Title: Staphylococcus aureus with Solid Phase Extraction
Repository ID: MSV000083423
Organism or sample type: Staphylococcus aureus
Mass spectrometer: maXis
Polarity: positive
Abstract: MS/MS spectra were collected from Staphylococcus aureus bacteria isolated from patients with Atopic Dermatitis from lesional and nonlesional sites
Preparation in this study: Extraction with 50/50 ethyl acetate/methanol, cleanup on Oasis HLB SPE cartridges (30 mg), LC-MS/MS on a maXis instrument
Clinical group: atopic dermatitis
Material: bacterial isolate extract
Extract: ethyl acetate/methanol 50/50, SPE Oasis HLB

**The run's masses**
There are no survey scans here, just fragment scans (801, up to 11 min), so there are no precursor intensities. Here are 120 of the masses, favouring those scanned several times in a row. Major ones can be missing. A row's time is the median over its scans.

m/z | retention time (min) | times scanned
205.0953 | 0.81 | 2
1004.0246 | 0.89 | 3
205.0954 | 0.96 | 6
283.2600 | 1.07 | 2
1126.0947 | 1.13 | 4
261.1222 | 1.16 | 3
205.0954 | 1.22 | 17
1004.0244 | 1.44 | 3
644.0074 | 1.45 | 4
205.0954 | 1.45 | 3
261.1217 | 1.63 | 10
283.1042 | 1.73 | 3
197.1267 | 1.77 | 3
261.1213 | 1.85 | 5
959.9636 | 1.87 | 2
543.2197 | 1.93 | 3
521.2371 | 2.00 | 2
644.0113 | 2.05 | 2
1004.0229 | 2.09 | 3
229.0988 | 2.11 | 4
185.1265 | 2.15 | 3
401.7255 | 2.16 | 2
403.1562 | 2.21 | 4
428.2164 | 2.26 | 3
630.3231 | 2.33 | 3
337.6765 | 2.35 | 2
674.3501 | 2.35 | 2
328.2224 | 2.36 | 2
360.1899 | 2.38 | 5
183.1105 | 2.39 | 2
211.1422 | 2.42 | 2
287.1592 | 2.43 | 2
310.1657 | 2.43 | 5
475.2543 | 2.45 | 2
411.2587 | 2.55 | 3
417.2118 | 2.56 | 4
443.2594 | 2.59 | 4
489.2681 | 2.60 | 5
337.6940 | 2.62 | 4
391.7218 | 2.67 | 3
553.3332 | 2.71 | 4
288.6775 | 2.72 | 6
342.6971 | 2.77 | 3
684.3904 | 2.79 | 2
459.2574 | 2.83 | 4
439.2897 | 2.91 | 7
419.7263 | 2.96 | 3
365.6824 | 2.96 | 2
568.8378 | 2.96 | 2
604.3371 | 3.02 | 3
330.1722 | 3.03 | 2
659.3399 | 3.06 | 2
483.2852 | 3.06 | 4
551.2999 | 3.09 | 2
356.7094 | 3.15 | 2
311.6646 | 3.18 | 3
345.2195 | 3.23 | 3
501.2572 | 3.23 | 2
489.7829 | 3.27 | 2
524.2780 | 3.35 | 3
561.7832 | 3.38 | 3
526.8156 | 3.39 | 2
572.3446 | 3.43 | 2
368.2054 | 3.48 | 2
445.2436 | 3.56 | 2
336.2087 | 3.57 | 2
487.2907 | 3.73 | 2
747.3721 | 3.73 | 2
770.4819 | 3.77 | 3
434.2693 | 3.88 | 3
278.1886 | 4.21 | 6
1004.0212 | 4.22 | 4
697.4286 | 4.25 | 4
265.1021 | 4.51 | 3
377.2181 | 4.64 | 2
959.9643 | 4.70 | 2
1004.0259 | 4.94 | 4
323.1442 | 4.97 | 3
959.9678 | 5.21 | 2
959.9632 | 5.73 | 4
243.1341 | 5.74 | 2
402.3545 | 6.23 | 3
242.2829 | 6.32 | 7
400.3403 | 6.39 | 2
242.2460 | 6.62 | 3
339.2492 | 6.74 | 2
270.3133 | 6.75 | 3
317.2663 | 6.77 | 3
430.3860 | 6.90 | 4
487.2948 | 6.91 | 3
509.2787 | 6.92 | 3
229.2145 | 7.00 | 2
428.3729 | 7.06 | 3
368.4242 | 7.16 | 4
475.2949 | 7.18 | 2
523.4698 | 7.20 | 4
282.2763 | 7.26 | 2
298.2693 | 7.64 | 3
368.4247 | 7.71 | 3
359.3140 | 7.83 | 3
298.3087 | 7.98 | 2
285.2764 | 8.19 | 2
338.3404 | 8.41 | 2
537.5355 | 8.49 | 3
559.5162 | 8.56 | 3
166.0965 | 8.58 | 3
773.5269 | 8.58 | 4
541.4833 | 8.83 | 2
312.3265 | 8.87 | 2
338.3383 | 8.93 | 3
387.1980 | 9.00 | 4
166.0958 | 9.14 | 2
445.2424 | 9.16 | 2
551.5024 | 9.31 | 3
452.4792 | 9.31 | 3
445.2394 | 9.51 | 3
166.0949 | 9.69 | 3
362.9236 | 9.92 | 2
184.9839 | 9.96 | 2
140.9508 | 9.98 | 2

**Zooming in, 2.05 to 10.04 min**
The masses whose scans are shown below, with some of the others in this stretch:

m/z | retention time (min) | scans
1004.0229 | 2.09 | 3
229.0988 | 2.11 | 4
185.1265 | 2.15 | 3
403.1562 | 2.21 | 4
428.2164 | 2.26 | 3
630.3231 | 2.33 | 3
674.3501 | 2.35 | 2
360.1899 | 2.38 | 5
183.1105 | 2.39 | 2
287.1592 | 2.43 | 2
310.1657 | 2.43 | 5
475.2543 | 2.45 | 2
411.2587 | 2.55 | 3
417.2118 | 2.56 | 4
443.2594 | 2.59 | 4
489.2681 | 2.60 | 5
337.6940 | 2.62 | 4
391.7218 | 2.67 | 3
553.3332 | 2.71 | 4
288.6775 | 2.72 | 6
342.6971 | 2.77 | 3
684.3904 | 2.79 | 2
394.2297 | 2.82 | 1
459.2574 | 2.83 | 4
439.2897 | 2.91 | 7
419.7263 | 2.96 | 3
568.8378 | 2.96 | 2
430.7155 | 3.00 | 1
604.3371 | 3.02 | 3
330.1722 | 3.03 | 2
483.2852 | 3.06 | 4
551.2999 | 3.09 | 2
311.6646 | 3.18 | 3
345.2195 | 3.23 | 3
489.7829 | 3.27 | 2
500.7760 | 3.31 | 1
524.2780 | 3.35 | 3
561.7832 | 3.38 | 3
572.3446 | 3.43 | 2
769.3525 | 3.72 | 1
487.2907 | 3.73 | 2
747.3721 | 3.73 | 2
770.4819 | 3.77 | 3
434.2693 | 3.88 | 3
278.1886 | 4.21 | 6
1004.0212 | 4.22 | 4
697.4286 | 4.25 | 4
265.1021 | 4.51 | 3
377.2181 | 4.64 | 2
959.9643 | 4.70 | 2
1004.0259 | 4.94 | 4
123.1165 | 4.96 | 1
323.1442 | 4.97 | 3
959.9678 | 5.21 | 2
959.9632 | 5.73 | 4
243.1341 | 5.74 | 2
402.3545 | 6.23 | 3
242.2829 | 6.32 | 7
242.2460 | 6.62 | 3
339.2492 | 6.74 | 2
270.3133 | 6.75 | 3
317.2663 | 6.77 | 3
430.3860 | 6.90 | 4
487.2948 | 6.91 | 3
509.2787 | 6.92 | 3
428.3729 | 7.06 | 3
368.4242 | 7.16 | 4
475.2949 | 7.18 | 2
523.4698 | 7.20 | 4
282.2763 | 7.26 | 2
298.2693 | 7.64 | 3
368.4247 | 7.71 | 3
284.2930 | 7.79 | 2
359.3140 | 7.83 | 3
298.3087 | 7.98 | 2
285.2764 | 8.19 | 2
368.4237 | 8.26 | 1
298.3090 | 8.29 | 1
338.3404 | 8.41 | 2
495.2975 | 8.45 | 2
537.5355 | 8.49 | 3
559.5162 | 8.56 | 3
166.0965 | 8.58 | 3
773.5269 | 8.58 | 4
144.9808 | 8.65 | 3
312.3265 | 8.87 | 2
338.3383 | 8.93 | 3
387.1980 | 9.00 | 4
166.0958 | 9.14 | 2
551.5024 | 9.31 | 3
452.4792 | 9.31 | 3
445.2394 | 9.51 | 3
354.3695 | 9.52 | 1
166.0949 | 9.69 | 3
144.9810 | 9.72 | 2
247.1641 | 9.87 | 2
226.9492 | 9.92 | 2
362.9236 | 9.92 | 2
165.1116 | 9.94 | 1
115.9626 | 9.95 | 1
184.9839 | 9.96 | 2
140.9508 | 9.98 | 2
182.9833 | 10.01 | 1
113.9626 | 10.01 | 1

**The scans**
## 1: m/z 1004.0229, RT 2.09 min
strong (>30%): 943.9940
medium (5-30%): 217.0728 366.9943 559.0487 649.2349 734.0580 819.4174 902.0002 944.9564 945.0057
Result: Losses from the precursor: C3H9N to 944.9564, C2H4O2 to 943.9940.

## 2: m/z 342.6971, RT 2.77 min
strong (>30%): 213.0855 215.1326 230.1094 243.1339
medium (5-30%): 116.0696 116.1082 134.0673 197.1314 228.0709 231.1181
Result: Low-mass fragments fit 116.1082 C6H14NO+, 116.0696 C5H10NO2+.

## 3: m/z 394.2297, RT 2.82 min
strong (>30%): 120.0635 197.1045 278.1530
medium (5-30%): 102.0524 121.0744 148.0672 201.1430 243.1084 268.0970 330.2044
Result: Low-mass fragments fit 120.0635 C4H10NO3+.

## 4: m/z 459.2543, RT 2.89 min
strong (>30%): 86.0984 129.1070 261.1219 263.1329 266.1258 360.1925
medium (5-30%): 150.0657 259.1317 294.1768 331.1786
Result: Best ion formula, uncertain: C24H35N4O5+. A better scan would help confirm this.
Annotated peaks:
- 150.0657 C7H8N3O+
- 259.1317 C16H19O3+
- 261.1219 C14H17N2O3+
- 263.1329 C9H19N4O5+
- 266.1258 C16H16N3O+
- 294.1768 C15H24N3O3+
- 360.1925 C19H26N3O4+

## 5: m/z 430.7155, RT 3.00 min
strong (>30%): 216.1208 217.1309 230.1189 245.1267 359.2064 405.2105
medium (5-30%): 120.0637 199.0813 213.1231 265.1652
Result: Low-mass fragments fit 120.0637 C4H10NO3+.

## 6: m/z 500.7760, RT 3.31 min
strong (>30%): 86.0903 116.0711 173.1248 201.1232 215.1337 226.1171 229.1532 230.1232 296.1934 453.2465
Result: Low-mass fragments fit 116.0711 C5H10NO2+.

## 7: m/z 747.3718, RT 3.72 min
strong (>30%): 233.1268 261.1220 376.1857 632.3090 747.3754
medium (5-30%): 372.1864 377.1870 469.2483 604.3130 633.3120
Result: Likely formula C39H50N6O9 ([M+H]+, ion C39H51N6O9+). Likely class: Polypeptides.
Chance of each structure for C39H50N6O9 [M+H]+:
- CC(C)CC(NC(=O)C(Cc1ccccc1)NC(=O)C1CCC(=O)N1)C(=O)N1CCCC1C(=O)NC(Cc1ccc(O)cc1)C(=O)N1CCCC1C(=O)O (in silico) (18%)
- something else (82%)
Annotated peaks:
- 233.1268 C13H17N2O2+
- 261.1220 C14H17N2O3+
- 632.3090 C34H42N5O7+
- 747.3754 precursor

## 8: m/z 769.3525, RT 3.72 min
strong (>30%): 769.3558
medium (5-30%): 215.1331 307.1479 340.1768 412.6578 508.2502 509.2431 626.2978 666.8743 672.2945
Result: Elutes with scan 7, and together they fit one molecule, C39H50N6O9, as [M+H]+ there and [M+Na]+ here. So this ion is probably C39H50N6NaO9+.

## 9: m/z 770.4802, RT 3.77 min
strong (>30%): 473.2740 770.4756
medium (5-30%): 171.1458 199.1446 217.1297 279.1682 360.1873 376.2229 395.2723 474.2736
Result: Likely formula C40H63N7O8 ([M+H]+, ion C40H64N7O8+). Likely class: Polypeptides.
Chance of each structure for C40H63N7O8 [M+H]+:
- CC(C)CC(NC(=O)C(Cc1ccccc1)NC(=O)C1CCCN1C(=O)C1CCCN1C(=O)C(NC(=O)C(NC(=O)C(N)C(C)C)C(C)C)C(C)C)C(=O)O (in silico) (15%)
- something else (85%)
Annotated peaks:
- 199.1446 C10H19N2O2+
- 217.1297 C8H17N4O3+
- 770.4756 precursor

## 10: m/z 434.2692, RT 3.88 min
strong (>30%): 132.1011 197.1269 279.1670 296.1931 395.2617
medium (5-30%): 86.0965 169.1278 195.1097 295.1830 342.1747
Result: Low-mass fragments fit 86.0965 C5H12N+.

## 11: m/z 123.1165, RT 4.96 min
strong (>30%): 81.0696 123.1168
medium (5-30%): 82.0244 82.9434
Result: Composition C9H15+; not identified further.
Annotated peaks:
- 81.0696 C6H9+
- 123.1168 precursor

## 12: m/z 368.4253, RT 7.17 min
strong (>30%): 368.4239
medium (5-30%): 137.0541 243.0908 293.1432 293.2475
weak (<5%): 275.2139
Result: Best ion formula, uncertain: C25H54N+.

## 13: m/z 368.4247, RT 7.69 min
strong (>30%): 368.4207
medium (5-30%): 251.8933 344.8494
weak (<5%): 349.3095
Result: Best ion formula, uncertain: C25H54N+.

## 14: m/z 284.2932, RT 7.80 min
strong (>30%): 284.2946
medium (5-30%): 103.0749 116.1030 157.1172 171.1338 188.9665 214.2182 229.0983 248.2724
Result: Best ion formula, uncertain: C18H38NO+.

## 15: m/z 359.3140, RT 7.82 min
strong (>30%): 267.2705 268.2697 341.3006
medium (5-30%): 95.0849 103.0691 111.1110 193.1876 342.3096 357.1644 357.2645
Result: Composition C21H43O4+; not identified further. A better scan would help confirm this.

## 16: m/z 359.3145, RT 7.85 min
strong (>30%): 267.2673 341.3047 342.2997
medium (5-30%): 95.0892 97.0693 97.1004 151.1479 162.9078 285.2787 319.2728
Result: A weak lead: MG 18:0, C21H42O4, [M+H]+. A better scan would help confirm this.
Annotated peaks:
- 97.1004 C7H13+
- 151.1479 C11H19+
- 267.2673 C18H35O+
- 285.2787 C18H37O2+
- 341.3047 C21H41O3+

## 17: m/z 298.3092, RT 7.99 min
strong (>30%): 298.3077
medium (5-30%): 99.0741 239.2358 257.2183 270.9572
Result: Best ion formula, uncertain: C19H40NO+.

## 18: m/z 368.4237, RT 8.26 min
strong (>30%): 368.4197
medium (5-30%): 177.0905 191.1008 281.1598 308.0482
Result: Best ion formula, uncertain: C25H54N+.

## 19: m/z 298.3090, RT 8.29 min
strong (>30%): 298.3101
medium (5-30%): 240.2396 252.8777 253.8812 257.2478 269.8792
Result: Best ion formula, uncertain: C19H40NO+.

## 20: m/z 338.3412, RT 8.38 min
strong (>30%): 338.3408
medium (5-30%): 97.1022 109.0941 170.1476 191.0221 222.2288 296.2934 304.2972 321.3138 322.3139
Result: Likely formula C22H43NO ([M+H]+, ion C22H44NO+).

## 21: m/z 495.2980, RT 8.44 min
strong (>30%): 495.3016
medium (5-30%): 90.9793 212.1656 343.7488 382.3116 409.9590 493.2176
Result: Composition C29H45NaO3P+; not identified further. This ion alone may not settle the call.

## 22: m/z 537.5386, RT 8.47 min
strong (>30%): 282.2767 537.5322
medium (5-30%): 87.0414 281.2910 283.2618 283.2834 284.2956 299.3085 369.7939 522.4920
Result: [M+H]+ of C34H68N2O2; a weak lead is N-[2-(hexadecanoylamino)ethyl]hexadecanamide, CCCCCCCCCCCCCCCC(=O)NCCNC(=O)CCCCCCCCCCCCCCC or something close to it. Likely class: Fatty Acyls. A better scan would help confirm this.
Annotated peaks:
- 281.2910 C18H37N2+
- 282.2767 C18H36NO+
- 283.2618 C18H35O2+
- 284.2956 C18H38NO+
- 537.5322 precursor

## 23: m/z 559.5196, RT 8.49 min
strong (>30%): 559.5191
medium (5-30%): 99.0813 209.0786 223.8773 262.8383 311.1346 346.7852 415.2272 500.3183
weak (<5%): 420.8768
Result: Comes out with scan 22, and together they fit one molecule, C34H68N2O2, as [M+H]+ there and [M+Na]+ here. That would make the ion C34H68N2NaO2+.

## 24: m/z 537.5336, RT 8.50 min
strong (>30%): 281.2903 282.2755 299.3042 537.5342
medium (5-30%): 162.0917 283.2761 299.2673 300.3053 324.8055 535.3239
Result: [M+H]+ of C34H68N2O2; a weak lead is N-[2-(hexadecanoylamino)ethyl]hexadecanamide, CCCCCCCCCCCCCCCC(=O)NCCNC(=O)CCCCCCCCCCCCCCC or something close to it. Likely class: Fatty Acyls. A better scan would help confirm this.
Annotated peaks:
- 282.2755 C18H36NO+
- 299.2673 C17H35N2O2+
- 299.3042 C18H39N2O+
- 537.5342 precursor

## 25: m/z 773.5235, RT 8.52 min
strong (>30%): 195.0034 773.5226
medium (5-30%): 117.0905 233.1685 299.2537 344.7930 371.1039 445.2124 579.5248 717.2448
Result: Best ion formula, uncertain: C40H79NaO10P+.
Annotated peaks:
- 117.0905 C6H13O2+
- 299.2537 C18H35O3+
- 773.5226 precursor

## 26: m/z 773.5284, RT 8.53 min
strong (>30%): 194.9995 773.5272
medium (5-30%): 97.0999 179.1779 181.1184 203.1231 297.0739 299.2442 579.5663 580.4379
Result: Best ion formula, uncertain: C40H79NaO10P+.
Annotated peaks:
- 97.0999 C7H13+
- 181.1184 C9H18NaO2+
- 773.5272 precursor

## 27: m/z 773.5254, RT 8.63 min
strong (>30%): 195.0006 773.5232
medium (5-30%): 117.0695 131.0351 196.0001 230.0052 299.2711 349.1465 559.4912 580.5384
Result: Best ion formula, uncertain: C40H79NaO10P+.
Annotated peaks:
- 117.0695 C9H9+
- 131.0351 C5H7O4+
- 773.5232 precursor

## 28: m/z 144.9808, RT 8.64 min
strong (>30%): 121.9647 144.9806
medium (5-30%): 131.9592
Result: Probably not a sample metabolite as such: iron adduct ion, FeC3H7NO2+. A better scan would help confirm this.

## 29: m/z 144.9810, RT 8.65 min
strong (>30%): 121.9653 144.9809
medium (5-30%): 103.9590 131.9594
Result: Likely inorganic or metal-containing ion.

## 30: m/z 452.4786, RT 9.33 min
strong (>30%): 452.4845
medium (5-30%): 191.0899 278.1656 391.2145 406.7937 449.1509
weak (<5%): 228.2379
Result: Best ion formula, uncertain: C30H62NO+. A better scan would help confirm this.

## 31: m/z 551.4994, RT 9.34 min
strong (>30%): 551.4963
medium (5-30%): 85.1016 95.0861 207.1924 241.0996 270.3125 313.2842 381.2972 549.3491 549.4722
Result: Best ion formula, uncertain: C35H67O4+. This ion alone may not settle the call.

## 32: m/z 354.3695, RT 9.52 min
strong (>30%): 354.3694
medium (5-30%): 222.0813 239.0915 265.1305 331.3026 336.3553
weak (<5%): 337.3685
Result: Best ion formula, uncertain: C23H48NO+. A better scan would help confirm this.

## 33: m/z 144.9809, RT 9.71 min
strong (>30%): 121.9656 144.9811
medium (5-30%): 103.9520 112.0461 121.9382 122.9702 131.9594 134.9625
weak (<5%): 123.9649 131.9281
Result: Likely inorganic or metal-containing ion.

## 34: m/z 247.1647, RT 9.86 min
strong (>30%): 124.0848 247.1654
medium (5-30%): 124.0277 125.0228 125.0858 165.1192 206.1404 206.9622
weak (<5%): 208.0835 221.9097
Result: Best ion formula, uncertain: C12H19N6+. A better scan would help confirm this.
Annotated peaks:
- 124.0848 C6H10N3+
- 206.1404 C10H16N5+
- 247.1654 precursor

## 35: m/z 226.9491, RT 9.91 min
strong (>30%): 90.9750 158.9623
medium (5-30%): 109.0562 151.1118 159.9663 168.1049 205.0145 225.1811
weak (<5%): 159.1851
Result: Likely salt cluster ion.

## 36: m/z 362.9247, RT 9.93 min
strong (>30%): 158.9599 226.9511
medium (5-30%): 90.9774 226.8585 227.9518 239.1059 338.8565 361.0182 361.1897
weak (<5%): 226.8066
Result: Likely salt cluster ion.

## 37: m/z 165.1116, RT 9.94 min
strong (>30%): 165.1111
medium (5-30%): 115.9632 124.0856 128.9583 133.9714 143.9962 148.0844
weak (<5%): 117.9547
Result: Composition C8H13N4+; not identified further. A better scan would help confirm this.

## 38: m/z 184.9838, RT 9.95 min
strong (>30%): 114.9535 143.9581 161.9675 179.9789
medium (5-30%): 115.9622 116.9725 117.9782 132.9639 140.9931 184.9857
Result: Likely inorganic or metal-containing ion.

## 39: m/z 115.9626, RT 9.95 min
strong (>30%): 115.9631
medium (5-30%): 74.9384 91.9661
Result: Likely inorganic or metal-containing ion. A better scan would help confirm this.

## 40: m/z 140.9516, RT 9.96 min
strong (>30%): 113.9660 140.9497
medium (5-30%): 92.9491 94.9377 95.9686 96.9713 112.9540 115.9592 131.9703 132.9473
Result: Likely inorganic or metal-containing ion. A better scan would help confirm this.

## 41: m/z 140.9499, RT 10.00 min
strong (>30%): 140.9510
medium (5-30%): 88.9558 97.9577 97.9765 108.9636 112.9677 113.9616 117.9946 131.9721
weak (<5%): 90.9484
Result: Likely inorganic or metal-containing ion. A better scan would help confirm this.

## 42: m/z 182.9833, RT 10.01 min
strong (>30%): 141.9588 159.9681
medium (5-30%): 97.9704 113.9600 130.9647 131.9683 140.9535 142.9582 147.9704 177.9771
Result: Likely inorganic or metal-containing ion.

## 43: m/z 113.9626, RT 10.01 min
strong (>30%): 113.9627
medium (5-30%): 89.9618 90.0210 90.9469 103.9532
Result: Probably not a sample metabolite as such: iron adduct ion, FeC2H4NO+. A better scan would help confirm this.

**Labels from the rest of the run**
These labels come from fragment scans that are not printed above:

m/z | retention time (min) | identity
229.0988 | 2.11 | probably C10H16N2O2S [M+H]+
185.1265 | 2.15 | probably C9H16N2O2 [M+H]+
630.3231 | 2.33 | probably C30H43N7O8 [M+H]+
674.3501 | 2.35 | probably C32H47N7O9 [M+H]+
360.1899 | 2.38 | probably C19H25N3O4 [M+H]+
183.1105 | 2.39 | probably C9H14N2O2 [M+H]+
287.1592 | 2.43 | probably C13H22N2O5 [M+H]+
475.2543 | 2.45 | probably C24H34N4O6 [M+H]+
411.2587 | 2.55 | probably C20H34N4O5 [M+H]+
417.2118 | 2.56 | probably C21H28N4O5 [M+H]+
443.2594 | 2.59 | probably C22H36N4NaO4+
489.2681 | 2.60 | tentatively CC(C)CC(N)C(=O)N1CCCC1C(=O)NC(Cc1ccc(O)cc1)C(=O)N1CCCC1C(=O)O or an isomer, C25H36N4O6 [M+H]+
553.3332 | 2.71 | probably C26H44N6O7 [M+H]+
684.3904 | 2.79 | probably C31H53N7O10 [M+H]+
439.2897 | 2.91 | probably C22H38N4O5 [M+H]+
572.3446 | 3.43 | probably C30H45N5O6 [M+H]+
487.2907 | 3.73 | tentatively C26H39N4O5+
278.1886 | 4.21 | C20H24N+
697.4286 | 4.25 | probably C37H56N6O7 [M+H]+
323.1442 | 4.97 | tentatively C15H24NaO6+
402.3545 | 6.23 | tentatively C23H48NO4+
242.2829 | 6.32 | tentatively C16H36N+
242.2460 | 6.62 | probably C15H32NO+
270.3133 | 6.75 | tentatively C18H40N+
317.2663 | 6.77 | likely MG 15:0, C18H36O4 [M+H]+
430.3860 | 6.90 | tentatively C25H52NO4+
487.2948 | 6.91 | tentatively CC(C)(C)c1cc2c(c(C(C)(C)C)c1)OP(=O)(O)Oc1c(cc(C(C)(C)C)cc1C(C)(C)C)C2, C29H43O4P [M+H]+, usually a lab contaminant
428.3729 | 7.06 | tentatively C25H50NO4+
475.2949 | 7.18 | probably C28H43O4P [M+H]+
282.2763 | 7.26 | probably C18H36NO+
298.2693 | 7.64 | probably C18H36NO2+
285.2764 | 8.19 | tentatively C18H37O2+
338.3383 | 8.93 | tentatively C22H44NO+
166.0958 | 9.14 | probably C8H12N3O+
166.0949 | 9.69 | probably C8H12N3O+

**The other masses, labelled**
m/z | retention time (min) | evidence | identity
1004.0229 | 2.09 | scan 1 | unlabelled
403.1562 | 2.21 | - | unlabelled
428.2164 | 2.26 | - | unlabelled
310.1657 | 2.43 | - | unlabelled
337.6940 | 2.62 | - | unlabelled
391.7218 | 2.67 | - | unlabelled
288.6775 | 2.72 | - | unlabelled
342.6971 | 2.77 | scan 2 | unlabelled
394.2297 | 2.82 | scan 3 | unlabelled
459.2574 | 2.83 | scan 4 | tentatively C24H35N4O5+
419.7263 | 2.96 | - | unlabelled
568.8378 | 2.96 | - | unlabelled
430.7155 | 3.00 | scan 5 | unlabelled
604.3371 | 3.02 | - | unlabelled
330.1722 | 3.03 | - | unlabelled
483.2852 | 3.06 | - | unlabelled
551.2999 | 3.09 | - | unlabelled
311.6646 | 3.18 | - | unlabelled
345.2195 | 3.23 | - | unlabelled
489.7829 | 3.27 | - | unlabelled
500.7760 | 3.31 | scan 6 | unlabelled
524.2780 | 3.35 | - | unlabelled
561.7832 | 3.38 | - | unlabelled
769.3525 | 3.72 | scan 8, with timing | probably [M+Na]+ of the molecule that gives 747.3721 (C39H50N6O9)
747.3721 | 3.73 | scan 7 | probably C39H50N6O9 [M+H]+
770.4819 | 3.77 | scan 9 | probably C40H63N7O8 [M+H]+
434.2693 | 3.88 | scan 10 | unlabelled
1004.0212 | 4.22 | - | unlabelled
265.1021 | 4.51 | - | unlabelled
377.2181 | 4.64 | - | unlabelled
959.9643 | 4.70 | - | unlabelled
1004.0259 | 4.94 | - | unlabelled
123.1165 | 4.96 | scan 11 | C9H15+
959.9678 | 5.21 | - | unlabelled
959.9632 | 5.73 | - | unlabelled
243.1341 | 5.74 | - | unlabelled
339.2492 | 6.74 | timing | probably [M+Na]+ of the molecule that gives 317.2663 (likely MG 15:0)
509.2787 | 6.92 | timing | probably [M+Na]+ of the molecule that gives 487.2948 (C29H43O4P), usually a lab contaminant
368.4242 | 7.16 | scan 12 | tentatively C25H54N+
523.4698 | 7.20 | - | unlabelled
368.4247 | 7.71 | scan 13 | tentatively C25H54N+
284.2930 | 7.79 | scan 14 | tentatively C18H38NO+
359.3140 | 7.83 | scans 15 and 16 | tentatively MG 18:0, C21H42O4 [M+H]+
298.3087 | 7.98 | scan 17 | tentatively C19H40NO+
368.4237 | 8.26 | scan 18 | tentatively C25H54N+
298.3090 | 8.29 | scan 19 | tentatively C19H40NO+
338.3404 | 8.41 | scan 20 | probably C22H43NO [M+H]+
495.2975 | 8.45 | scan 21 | probably C29H45NaO3P+
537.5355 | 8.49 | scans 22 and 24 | tentatively N-[2-(hexadecanoylamino)ethyl]hexadecanamide or an isomer, C34H68N2O2 [M+H]+, usually a lab contaminant
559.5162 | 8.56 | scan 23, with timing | probably [M+Na]+ of the molecule that gives 537.5355 (tentatively N-[2-(hexadecanoylamino)ethyl]hexadecanamide or an isomer), usually a lab contaminant
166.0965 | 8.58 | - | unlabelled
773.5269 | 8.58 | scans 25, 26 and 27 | tentatively C40H79NaO10P+
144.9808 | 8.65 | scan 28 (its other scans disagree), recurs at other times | probably an iron adduct ion (perhaps background, or a peak's tail)
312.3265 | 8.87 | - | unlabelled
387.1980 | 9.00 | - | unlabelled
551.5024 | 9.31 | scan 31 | tentatively C35H67O4+
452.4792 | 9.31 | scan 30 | tentatively C30H62NO+
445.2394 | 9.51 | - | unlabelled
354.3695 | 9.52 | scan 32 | tentatively C23H48NO+
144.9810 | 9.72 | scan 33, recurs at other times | probably an inorganic or metal-containing ion (perhaps background, or a peak's tail)
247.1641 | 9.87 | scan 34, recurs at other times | tentatively C12H19N6+ (perhaps background, or a peak's tail)
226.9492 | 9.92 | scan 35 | probably a salt cluster ion
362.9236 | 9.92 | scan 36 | probably a salt cluster ion
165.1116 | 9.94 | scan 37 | probably C8H13N4+
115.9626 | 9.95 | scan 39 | probably an inorganic or metal-containing ion
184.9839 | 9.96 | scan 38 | probably an inorganic or metal-containing ion
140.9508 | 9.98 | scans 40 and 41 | probably an inorganic or metal-containing ion
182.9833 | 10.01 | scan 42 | probably an inorganic or metal-containing ion
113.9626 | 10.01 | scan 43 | probably an iron adduct ion

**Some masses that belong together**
- At 3.73 min, 2 masses probably come from one molecule, C39H50N6O9: 747.3721 [M+H]+ and 769.3525 [M+Na]+.
- At 6.77 min, 2 masses probably come from one molecule, likely MG 15:0 (C18H36O4): 317.2663 [M+H]+ and 339.2492 [M+Na]+.
- At 6.91 min, 2 masses probably come from one molecule, tentatively CC(C)(C)c1cc2c(c(C(C)(C)C)c1)OP(=O)(O)Oc1c(cc(C(C)(C)C)cc1C(C)(C)C)C2 (C29H43O4P), usually a lab contaminant: 487.2948 [M+H]+ and 509.2787 [M+Na]+.
- At 8.49 min, 2 masses probably come from one molecule, tentatively N-[2-(hexadecanoylamino)ethyl]hexadecanamide or an isomer (C34H68N2O2), usually a lab contaminant: 537.5355 [M+H]+ and 559.5162 [M+Na]+.